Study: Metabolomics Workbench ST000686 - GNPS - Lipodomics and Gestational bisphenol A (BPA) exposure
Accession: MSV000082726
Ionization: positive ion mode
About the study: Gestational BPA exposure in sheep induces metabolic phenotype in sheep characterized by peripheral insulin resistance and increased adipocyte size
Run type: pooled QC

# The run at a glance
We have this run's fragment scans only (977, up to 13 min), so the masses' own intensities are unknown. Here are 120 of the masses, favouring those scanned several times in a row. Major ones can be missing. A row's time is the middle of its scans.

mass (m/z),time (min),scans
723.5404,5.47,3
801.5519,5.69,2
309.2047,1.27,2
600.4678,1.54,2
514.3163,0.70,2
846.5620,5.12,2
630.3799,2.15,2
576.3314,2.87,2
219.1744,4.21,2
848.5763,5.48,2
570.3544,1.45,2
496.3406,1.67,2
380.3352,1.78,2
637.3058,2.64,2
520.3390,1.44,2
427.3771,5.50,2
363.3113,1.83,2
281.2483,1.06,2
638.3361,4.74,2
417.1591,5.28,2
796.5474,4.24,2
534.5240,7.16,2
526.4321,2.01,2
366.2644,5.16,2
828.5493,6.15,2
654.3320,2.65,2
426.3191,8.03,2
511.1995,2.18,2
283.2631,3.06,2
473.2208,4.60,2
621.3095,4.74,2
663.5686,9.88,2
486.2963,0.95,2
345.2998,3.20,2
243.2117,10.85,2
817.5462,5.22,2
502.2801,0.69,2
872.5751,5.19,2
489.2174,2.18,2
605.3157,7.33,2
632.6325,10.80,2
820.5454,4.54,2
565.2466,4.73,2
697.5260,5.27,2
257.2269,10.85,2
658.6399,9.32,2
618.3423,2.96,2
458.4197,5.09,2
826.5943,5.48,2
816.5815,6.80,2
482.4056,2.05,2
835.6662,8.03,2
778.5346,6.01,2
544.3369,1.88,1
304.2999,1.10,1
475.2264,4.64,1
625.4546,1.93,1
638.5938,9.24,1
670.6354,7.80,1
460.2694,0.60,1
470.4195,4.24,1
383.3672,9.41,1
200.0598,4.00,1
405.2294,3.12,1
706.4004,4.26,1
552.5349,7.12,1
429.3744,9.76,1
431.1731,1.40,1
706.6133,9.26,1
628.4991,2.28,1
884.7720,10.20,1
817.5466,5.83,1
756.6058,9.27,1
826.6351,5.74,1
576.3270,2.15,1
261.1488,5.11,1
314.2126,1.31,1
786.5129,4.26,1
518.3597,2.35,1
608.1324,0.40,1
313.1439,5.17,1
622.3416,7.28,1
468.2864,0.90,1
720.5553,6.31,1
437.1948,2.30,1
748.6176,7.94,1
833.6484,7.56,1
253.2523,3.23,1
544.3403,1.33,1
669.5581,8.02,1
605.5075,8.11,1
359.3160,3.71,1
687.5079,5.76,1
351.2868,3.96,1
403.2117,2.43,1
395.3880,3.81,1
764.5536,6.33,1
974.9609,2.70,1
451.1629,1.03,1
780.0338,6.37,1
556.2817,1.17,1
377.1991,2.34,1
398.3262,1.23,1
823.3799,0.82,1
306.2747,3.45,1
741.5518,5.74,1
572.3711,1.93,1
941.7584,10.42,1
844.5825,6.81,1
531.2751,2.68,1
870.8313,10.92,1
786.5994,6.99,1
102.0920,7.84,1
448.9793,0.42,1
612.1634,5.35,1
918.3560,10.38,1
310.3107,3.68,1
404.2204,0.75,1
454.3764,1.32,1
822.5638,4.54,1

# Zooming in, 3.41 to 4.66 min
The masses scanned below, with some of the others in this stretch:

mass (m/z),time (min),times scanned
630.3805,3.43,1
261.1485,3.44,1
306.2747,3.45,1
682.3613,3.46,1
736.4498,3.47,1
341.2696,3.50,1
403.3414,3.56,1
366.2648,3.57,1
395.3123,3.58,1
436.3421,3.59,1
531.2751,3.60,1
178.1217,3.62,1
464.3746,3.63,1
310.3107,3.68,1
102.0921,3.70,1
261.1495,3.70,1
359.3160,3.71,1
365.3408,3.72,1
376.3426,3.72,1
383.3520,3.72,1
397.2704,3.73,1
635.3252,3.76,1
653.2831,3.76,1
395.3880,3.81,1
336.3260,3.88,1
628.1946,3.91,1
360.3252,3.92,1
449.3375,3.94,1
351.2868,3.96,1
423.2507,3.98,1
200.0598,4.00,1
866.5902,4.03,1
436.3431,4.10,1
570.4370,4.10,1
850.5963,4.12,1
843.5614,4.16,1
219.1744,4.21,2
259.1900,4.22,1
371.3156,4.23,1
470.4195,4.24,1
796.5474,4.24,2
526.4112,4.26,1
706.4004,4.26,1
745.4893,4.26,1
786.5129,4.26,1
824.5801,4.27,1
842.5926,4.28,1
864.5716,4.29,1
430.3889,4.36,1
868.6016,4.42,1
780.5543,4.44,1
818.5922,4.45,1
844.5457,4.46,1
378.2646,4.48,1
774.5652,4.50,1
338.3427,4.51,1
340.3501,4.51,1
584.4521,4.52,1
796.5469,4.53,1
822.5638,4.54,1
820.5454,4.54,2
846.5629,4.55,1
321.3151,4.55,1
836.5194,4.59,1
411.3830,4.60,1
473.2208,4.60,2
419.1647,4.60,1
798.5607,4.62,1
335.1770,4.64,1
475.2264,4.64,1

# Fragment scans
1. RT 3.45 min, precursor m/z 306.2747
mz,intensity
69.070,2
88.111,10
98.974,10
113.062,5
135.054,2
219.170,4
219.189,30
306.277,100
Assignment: Low-mass fragments fit 88.111 C5H14N+, 69.070 C5H9+.

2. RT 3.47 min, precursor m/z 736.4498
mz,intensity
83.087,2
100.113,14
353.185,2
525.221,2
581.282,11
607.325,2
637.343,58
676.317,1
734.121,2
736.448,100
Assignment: Low-mass fragments fit 100.113 C6H14N+. Formula candidates: C36H66NO14+, score 0.09.

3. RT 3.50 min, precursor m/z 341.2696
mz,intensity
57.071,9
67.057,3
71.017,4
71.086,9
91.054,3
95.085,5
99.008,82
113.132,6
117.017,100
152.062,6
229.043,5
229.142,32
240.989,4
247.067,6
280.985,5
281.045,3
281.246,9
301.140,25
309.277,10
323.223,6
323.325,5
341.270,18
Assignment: Likely Bis(2-ethylhexyl), CCCCC(CC)COC(=O)C=CC(=O)OCC(CC)CCCC (C20H36O4, [M+H]+).
Ranked candidates for C20H36O4 [M+H]+: Bis(2-ethylhexyl), CCCCC(CC)COC(=O)C=CC(=O)OCC(CC)CCCC, p=0.76 | other, p=0.24
Peaks: 71.086 C5H11+ | 95.085 C7H11+ | 99.008 C4H3O3+ | 113.132 C8H17+ (*CC(CC)CCCC) | 117.017 C4H5O4+ | 229.142 C12H21O4+ (*OC(=O)C=CC(=O)OCC(CC)CCCC) | 281.246 C18H33O2+ | 341.270 C20H37O4+ precursor

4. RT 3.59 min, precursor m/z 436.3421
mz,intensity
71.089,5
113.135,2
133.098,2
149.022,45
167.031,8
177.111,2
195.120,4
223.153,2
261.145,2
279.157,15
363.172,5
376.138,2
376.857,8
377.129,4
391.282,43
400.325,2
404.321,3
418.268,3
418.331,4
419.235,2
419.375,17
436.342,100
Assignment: Best ion formula, uncertain: C26H46NO4+. The call may need more than this one scan.
Peaks: 149.022 C8H5O3+ | 279.157 C16H23O4+ | 391.282 C24H39O4+ | 418.331 C26H44NO3+ | 436.342 C26H46NO4+ precursor

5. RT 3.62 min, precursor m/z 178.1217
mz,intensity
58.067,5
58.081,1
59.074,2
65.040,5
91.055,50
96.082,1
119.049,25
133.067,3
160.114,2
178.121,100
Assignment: Composition C11H16NO+; not identified further.
Ranked candidates for C11H16NO [M]+: (2-formylphenyl)methyl-trimethylazanium, C[N+](C)(C)Cc1ccccc1C=O, p=0.38 | (4-formylphenyl)methyl-trimethylazanium, C[N+](C)(C)Cc1ccc(C=O)cc1, p=0.25 | trimethyl-(2-oxo-1-phenylethyl)azanium, C[N+](C)(C)C(C=O)c1ccccc1, p=0.05 | trimethyl(phenacyl)azanium, C[N+](C)(C)CC(=O)c1ccccc1, p=0.05 | other, p=0.27
Peaks: 91.055 C7H7+ | 119.049 C8H7O+ | 178.121 C11H16NO+ precursor

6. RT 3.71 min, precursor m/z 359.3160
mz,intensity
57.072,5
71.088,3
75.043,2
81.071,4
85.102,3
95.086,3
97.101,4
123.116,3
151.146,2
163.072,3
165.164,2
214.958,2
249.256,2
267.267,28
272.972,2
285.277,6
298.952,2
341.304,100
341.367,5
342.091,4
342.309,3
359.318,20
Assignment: Composition C21H43O4+; not identified further. Class: Glycerolipids.
Peaks: 81.071 C6H9+ | 97.101 C7H13+ | 267.267 C18H35O+ | 285.277 C18H37O2+ | 341.304 C21H41O3+ | 359.318 C21H43O4+ precursor

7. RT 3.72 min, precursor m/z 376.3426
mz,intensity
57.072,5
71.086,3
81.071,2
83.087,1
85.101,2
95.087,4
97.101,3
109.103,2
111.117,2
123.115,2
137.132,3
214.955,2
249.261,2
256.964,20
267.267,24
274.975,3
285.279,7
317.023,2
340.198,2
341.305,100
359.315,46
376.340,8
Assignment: Ion C21H46NO4+, likely [M+NH4]+ of C21H42O4; structure open.
Peaks: 267.267 C18H35O+ | 285.279 C18H37O2+ | 341.305 C21H41O3+ | 359.315 C21H43O4+ | 376.340 C21H46NO4+ precursor

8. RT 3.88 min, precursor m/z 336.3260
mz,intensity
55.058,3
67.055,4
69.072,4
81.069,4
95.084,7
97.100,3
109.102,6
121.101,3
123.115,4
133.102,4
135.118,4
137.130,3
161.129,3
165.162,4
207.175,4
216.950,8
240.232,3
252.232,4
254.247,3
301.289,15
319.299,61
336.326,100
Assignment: Composition C22H42NO+; not identified further.
Peaks: 67.055 C5H7+ | 81.069 C6H9+ | 95.084 C7H11+ | 97.100 C7H13+ | 109.102 C8H13+ | 121.101 C9H13+ | 133.102 C10H13+ | 207.175 C14H23O+ | 240.232 C15H30NO+ | 252.232 C16H30NO+ | 254.247 C16H32NO+ | 301.289 C22H37+ | 319.299 C22H39O+ | 336.326 C22H42NO+ precursor

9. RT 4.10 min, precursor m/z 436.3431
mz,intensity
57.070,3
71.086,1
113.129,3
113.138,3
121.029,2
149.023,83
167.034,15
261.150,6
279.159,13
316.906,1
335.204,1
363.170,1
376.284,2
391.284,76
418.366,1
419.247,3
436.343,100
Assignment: Ion C26H46NO4+, likely [M+NH4]+ of C26H42O4; structure open.
Peaks: 149.023 C8H5O3+ | 167.034 C8H7O4+ | 279.159 C16H23O4+ | 391.284 C24H39O4+ | 436.343 C26H46NO4+ precursor

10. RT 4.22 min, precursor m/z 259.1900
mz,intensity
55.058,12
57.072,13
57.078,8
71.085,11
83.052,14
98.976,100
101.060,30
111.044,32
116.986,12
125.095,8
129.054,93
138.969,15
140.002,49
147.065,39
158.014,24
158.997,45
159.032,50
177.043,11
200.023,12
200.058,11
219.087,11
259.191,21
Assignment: Ion C14H27O4+, likely [M+H]+ of C14H26O4; structure open.

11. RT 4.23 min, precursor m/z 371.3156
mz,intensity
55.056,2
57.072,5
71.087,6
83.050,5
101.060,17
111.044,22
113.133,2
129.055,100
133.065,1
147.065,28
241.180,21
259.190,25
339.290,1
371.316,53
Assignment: Ion C22H43O4+, likely [M+H]+ of C22H42O4; structure open.
Peaks: 71.087 C5H11+ | 83.050 C5H7O+ | 101.060 C5H9O2+ | 111.044 C6H7O2+ | 129.055 C6H9O3+ | 147.065 C6H11O4+ | 241.180 C14H25O3+ | 259.190 C14H27O4+ | 371.316 C22H43O4+ precursor

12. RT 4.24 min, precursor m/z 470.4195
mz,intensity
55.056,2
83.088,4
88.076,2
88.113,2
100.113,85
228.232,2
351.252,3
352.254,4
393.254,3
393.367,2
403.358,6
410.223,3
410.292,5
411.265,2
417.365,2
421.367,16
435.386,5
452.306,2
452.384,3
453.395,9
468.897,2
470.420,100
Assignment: Composition C28H56NO4+; not identified further. This scan alone may not settle the call.
Ranked candidates for C28H55NO4 [M+H]+: CCCCCCCCCCCCCCCCCCOC(=O)C(CC(C)C)N(C)C(=O)OCC, p=0.05 | CCCCCCCCCCCCCCCCCOC(=O)C(CC(C)C)N(C)C(=O)OCCC, p=0.05 | CCCCCCCCCCCCCCCOC(=O)C(CC(C)C)N(C)C(=O)OCC(C)(C)C, p=0.04 | CCCCCCCCCCCCCCCCOC(=O)C(CC(C)C)N(C)C(=O)OCC(C)C, p=0.04 | CCCCCCCCCCCCCCCCOC(=O)C(CC(C)C)N(C)C(=O)OCCCC, p=0.03 | other, p=0.79
Peaks: 100.113 C6H14N+ | 403.358 C27H47O2+ | 421.367 C27H49O3+ | 435.386 C28H51O3+ | 453.395 C28H53O4+ | 470.420 C28H56NO4+ precursor

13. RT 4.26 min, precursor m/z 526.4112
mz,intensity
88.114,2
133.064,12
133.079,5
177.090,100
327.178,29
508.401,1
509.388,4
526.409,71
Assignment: Formula C30H55NO6 ([M+H]+), rings plus double bonds: 4. No structure assigned.
Peaks: 133.064 C9H9O+ | 177.090 C11H13O2+ | 327.178 C17H27O6+ | 509.388 C30H53O6+ | 526.409 C30H56NO6+ precursor

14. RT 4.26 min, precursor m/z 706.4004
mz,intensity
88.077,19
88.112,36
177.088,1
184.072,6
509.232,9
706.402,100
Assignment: Low-mass fragments fit 88.112 C5H14N+, 88.077 C4H10NO+.

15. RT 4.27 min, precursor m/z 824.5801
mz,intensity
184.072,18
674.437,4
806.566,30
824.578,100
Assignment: Tentatively the lipid PC O-38:6;O2 (C46H82NO9P, [M+H]+).
Peaks: 184.072 C5H15NO4P+ | 674.437 C35H65NO9P+ | 806.566 C46H81NO8P+ | 824.578 C46H83NO9P+ precursor

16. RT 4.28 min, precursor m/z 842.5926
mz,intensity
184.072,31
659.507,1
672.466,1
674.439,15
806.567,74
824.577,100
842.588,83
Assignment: Likely the lipid PC 38:4;O2 (C46H84NO10P, [M+H]+). Another ion of the same compound would help confirm this.
Peaks: 184.072 C5H15NO4P+ | 674.439 C35H65NO9P+ | 806.567 C46H81NO8P+ | 824.577 C46H83NO9P+ | 842.588 C46H85NO10P+ precursor

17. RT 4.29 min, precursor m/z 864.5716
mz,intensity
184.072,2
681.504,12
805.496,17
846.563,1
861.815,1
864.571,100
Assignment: Appears at about the same time as scan 16, and together they fit one molecule, C46H84NO10P, as [M+H]+ there and [M+Na]+ here. That would make the ion C46H84NNaO10P+.
Peaks: 805.496 C43H75NaO10P+ | 846.563 C46H82NNaO9P+ | 864.571 C46H84NNaO10P+ precursor

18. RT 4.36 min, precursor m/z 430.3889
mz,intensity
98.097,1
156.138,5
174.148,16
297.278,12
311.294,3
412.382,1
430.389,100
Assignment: Composition C25H52NO4+; not identified further. Class: Fatty Acyls.
Peaks: 98.097 C6H12N+ | 156.138 C9H18NO+ | 174.148 C9H20NO2+ | 297.278 C19H37O2+ | 311.294 C20H39O2+ | 412.382 C25H50NO3+ | 430.389 C25H52NO4+ precursor

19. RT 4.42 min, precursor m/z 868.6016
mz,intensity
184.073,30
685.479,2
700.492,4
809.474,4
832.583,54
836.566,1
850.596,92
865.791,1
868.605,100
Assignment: Losses from the precursor: H2O to 850.596, 2 H2O to 832.583.

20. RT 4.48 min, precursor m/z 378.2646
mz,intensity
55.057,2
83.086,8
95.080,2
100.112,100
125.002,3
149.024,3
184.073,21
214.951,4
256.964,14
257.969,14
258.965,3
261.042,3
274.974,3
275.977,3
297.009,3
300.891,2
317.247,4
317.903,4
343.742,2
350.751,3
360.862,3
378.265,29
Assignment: Ion C22H36NO4+, likely [M+H]+ of C22H35NO4; structure open.
Ranked candidates for C22H35NO4 [M+H]+: CCCCCCCCOC(=O)c1ccccc1C(=O)OCCN(CC)CC, p=0.16 | other, p=0.84
Peaks: 83.086 C6H11+ | 100.112 C6H14N+ | 317.247 C21H33O2+ | 378.265 C22H36NO4+ precursor

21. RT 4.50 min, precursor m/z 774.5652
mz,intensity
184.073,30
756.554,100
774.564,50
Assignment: Likely the lipid PC 34:2;O (C42H80NO9P, [M+H]+).
Peaks: 184.073 C5H15NO4P+ | 756.554 C42H79NO8P+ | 774.564 C42H81NO9P+ precursor

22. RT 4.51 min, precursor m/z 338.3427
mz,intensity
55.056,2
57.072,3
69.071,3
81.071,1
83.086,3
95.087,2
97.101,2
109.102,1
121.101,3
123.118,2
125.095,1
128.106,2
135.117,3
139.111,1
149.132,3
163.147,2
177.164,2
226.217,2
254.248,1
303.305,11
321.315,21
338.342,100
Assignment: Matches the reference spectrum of FA 22:1 amide: C22H43NO, ion [M+H]+.
Peaks: 81.071 C6H9+ | 83.086 C6H11+ | 95.087 C7H11+ | 97.101 C7H13+ | 109.102 C8H13+ | 121.101 C9H13+ | 123.118 C9H15+ | 125.095 C8H13O+ | 128.106 C7H14NO+ | 135.117 C10H15+ | 139.111 C9H15O+ | 149.132 C11H17+ | 163.147 C12H19+ | 177.164 C13H21+ | 226.217 C14H28NO+ | 254.248 C16H32NO+ | 303.305 C22H39+ | 321.315 C22H41O+ | 338.342 C22H44NO+ precursor

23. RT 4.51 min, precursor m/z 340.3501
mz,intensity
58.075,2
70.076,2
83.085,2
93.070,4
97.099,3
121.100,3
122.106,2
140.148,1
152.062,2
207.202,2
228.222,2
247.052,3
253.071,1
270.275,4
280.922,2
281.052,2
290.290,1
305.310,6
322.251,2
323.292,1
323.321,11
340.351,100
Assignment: Low-mass fragments fit 93.070 C7H9+, 83.085 C6H11+.

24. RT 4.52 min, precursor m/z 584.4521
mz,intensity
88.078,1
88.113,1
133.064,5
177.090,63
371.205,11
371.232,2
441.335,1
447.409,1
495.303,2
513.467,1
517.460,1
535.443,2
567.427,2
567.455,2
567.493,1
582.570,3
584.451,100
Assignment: Ion C33H62NO7+, likely [M+NH4]+ of C33H58O7; structure open.
Ranked candidates for C33H58O7 [M+NH4]+: CCCCCCCCCCCCCCOCCOCCOCCOCCOCCOC(=O)c1ccc(CC)cc1 (in silico), p=0.07 | CCCCCCCCCCCCCCOCCOCCOCCOCCOCCOC(=O)c1cc(C)cc(C)c1 (in silico), p=0.03 | other, p=0.90
Peaks: 133.064 C9H9O+ | 177.090 C11H13O2+ | 371.205 C19H31O7+ | 584.451 C33H62NO7+ precursor

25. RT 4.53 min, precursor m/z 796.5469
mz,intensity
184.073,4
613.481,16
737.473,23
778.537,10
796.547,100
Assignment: Comes out with scan 21, and the two masses fit one molecule, C42H80NO9P, as [M+H]+ there and [M+Na]+ here. Tentatively the lipid PC 34:2;O (C42H80NO9P, [M+Na]+). Another ion of the same compound would help confirm this.
Peaks: 737.473 C39H71NaO9P+ | 778.537 C42H78NNaO8P+ | 796.547 C42H80NNaO9P+ precursor

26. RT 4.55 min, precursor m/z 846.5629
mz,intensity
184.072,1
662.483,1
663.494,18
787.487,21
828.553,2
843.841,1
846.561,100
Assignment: [M+Na]+ of PC 38:5;O, C46H82NO9P.
Peaks: 787.487 C43H73NaO9P+ | 828.553 C46H80NNaO8P+ | 846.561 C46H82NNaO9P+ precursor

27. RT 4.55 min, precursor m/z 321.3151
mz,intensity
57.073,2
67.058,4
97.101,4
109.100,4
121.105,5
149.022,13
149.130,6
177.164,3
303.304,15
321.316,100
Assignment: Elutes with scan 22, and together they fit one molecule, C22H43NO, as [M+H]+ there and [M+H-NH3]+ here. That would make the ion C22H41O+.

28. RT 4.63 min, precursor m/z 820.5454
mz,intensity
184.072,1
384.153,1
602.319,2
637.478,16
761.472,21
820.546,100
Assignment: Ion C44H80NNaO9P+, likely [M+Na]+ of C44H80NO9P; structure open.
Peaks: 761.472 C41H71NaO9P+ | 820.546 C44H80NNaO9P+ precursor

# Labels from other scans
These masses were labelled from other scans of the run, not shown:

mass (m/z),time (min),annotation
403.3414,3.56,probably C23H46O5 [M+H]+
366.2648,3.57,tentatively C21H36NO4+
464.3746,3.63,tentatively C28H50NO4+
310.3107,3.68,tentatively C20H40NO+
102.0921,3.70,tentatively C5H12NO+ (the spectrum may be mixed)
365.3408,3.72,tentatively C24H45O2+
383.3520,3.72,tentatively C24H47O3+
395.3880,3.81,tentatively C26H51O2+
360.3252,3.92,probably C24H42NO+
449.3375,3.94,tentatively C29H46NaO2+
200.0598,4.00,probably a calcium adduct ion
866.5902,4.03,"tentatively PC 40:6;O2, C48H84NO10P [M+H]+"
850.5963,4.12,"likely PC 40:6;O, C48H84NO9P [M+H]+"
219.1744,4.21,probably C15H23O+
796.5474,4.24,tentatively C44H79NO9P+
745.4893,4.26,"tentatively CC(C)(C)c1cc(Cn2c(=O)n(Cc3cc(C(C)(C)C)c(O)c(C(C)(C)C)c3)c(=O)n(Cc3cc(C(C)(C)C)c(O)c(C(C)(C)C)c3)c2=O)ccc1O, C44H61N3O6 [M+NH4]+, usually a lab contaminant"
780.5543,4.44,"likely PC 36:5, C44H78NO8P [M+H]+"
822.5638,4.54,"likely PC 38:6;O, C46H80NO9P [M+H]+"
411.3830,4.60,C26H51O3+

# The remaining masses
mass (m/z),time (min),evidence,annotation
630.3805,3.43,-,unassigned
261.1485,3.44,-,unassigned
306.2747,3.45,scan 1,unassigned
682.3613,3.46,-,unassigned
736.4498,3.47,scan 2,unassigned
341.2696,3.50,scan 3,"likely Bis(2-ethylhexyl), C20H36O4 [M+H]+, usually a lab contaminant"
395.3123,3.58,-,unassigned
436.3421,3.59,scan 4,tentatively C26H46NO4+
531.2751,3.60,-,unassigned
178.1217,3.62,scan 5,C11H16NO+
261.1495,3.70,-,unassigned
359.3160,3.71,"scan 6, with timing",probably [M+H]+ of the molecule that gives 376.3426 (C21H42O4)
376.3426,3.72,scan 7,probably C21H42O4 [M+NH4]+
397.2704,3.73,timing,probably [M+K]+ of the molecule that gives 376.3426 (C21H42O4)
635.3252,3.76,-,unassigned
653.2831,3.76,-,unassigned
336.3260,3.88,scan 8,C22H42NO+
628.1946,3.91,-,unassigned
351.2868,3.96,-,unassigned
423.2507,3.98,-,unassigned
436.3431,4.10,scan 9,probably C26H42O4 [M+NH4]+
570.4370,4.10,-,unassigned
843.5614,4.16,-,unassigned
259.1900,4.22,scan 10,probably C14H26O4 [M+H]+
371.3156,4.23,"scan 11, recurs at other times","probably C22H42O4 [M+H]+ (perhaps background, or a peak's tail)"
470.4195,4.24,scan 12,probably C28H56NO4+
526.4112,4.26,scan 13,probably C30H55NO6 [M+H]+
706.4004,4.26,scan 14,unassigned
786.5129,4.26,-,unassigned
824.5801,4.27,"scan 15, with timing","tentatively PC O-38:6;O2, C46H82NO9P [M+H]+, though it may just be [M+H-H2O]+ of the molecule that gives 842.5926 (likely PC 38:4;O2)"
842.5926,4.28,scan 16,"likely PC 38:4;O2, C46H84NO10P [M+H]+"
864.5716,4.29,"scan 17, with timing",probably [M+Na]+ of the molecule that gives 842.5926 (likely PC 38:4;O2)
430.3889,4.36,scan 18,C25H52NO4+
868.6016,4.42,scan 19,unassigned
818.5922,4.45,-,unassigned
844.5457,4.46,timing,probably [M+Na]+ of the molecule that gives 822.5638 (likely PC 38:6;O)
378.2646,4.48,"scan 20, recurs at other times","probably C22H35NO4 [M+H]+ (perhaps background, or a peak's tail)"
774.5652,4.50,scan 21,"likely PC 34:2;O, C42H80NO9P [M+H]+"
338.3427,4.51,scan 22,"putatively FA 22:1 amide, C22H43NO [M+H]+, usually a lab contaminant"
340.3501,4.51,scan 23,unassigned
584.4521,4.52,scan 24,probably C33H58O7 [M+NH4]+
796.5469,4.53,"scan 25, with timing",probably [M+Na]+ of the molecule that gives 774.5652 (likely PC 34:2;O)
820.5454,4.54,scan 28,probably C44H80NO9P [M+Na]+
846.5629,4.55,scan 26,"PC 38:5;O, C46H82NO9P [M+Na]+"
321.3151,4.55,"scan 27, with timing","probably [M+H-NH3]+ of the molecule that gives 338.3427 (putatively FA 22:1 amide), usually a lab contaminant"
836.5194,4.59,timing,probably [M+K]+ of the molecule that gives 820.5454 (C44H80NO9P)
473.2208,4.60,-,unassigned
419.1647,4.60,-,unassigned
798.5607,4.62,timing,probably [M+H]+ of the molecule that gives 820.5454 (C44H80NO9P)
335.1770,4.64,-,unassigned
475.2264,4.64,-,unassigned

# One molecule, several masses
- At 3.72 min, 3 masses probably come from one molecule, C21H42O4: 376.3426 [M+NH4]+, 359.3160 [M+H]+ and 397.2704 [M+K]+.
- At 4.28 min, 2 masses probably come from one molecule, likely PC 38:4;O2 (C46H84NO10P): 842.5926 [M+H]+ and 864.5716 [M+Na]+.
- At 4.50 min, 2 masses probably come from one molecule, likely PC 34:2;O (C42H80NO9P): 774.5652 [M+H]+ and 796.5469 [M+Na]+.
- At 4.51 min, 2 masses probably come from one molecule, putatively FA 22:1 amide (C22H43NO), usually a lab contaminant: 338.3427 [M+H]+ and 321.3151 [M+H-NH3]+.
- At 4.54 min, 2 masses probably come from one molecule, likely PC 38:6;O (C46H80NO9P): 822.5638 [M+H]+ and 844.5457 [M+Na]+.
- At 4.54 min, 3 masses probably come from one molecule, C44H80NO9P: 820.5454 [M+Na]+, 798.5607 [M+H]+ and 836.5194 [M+K]+.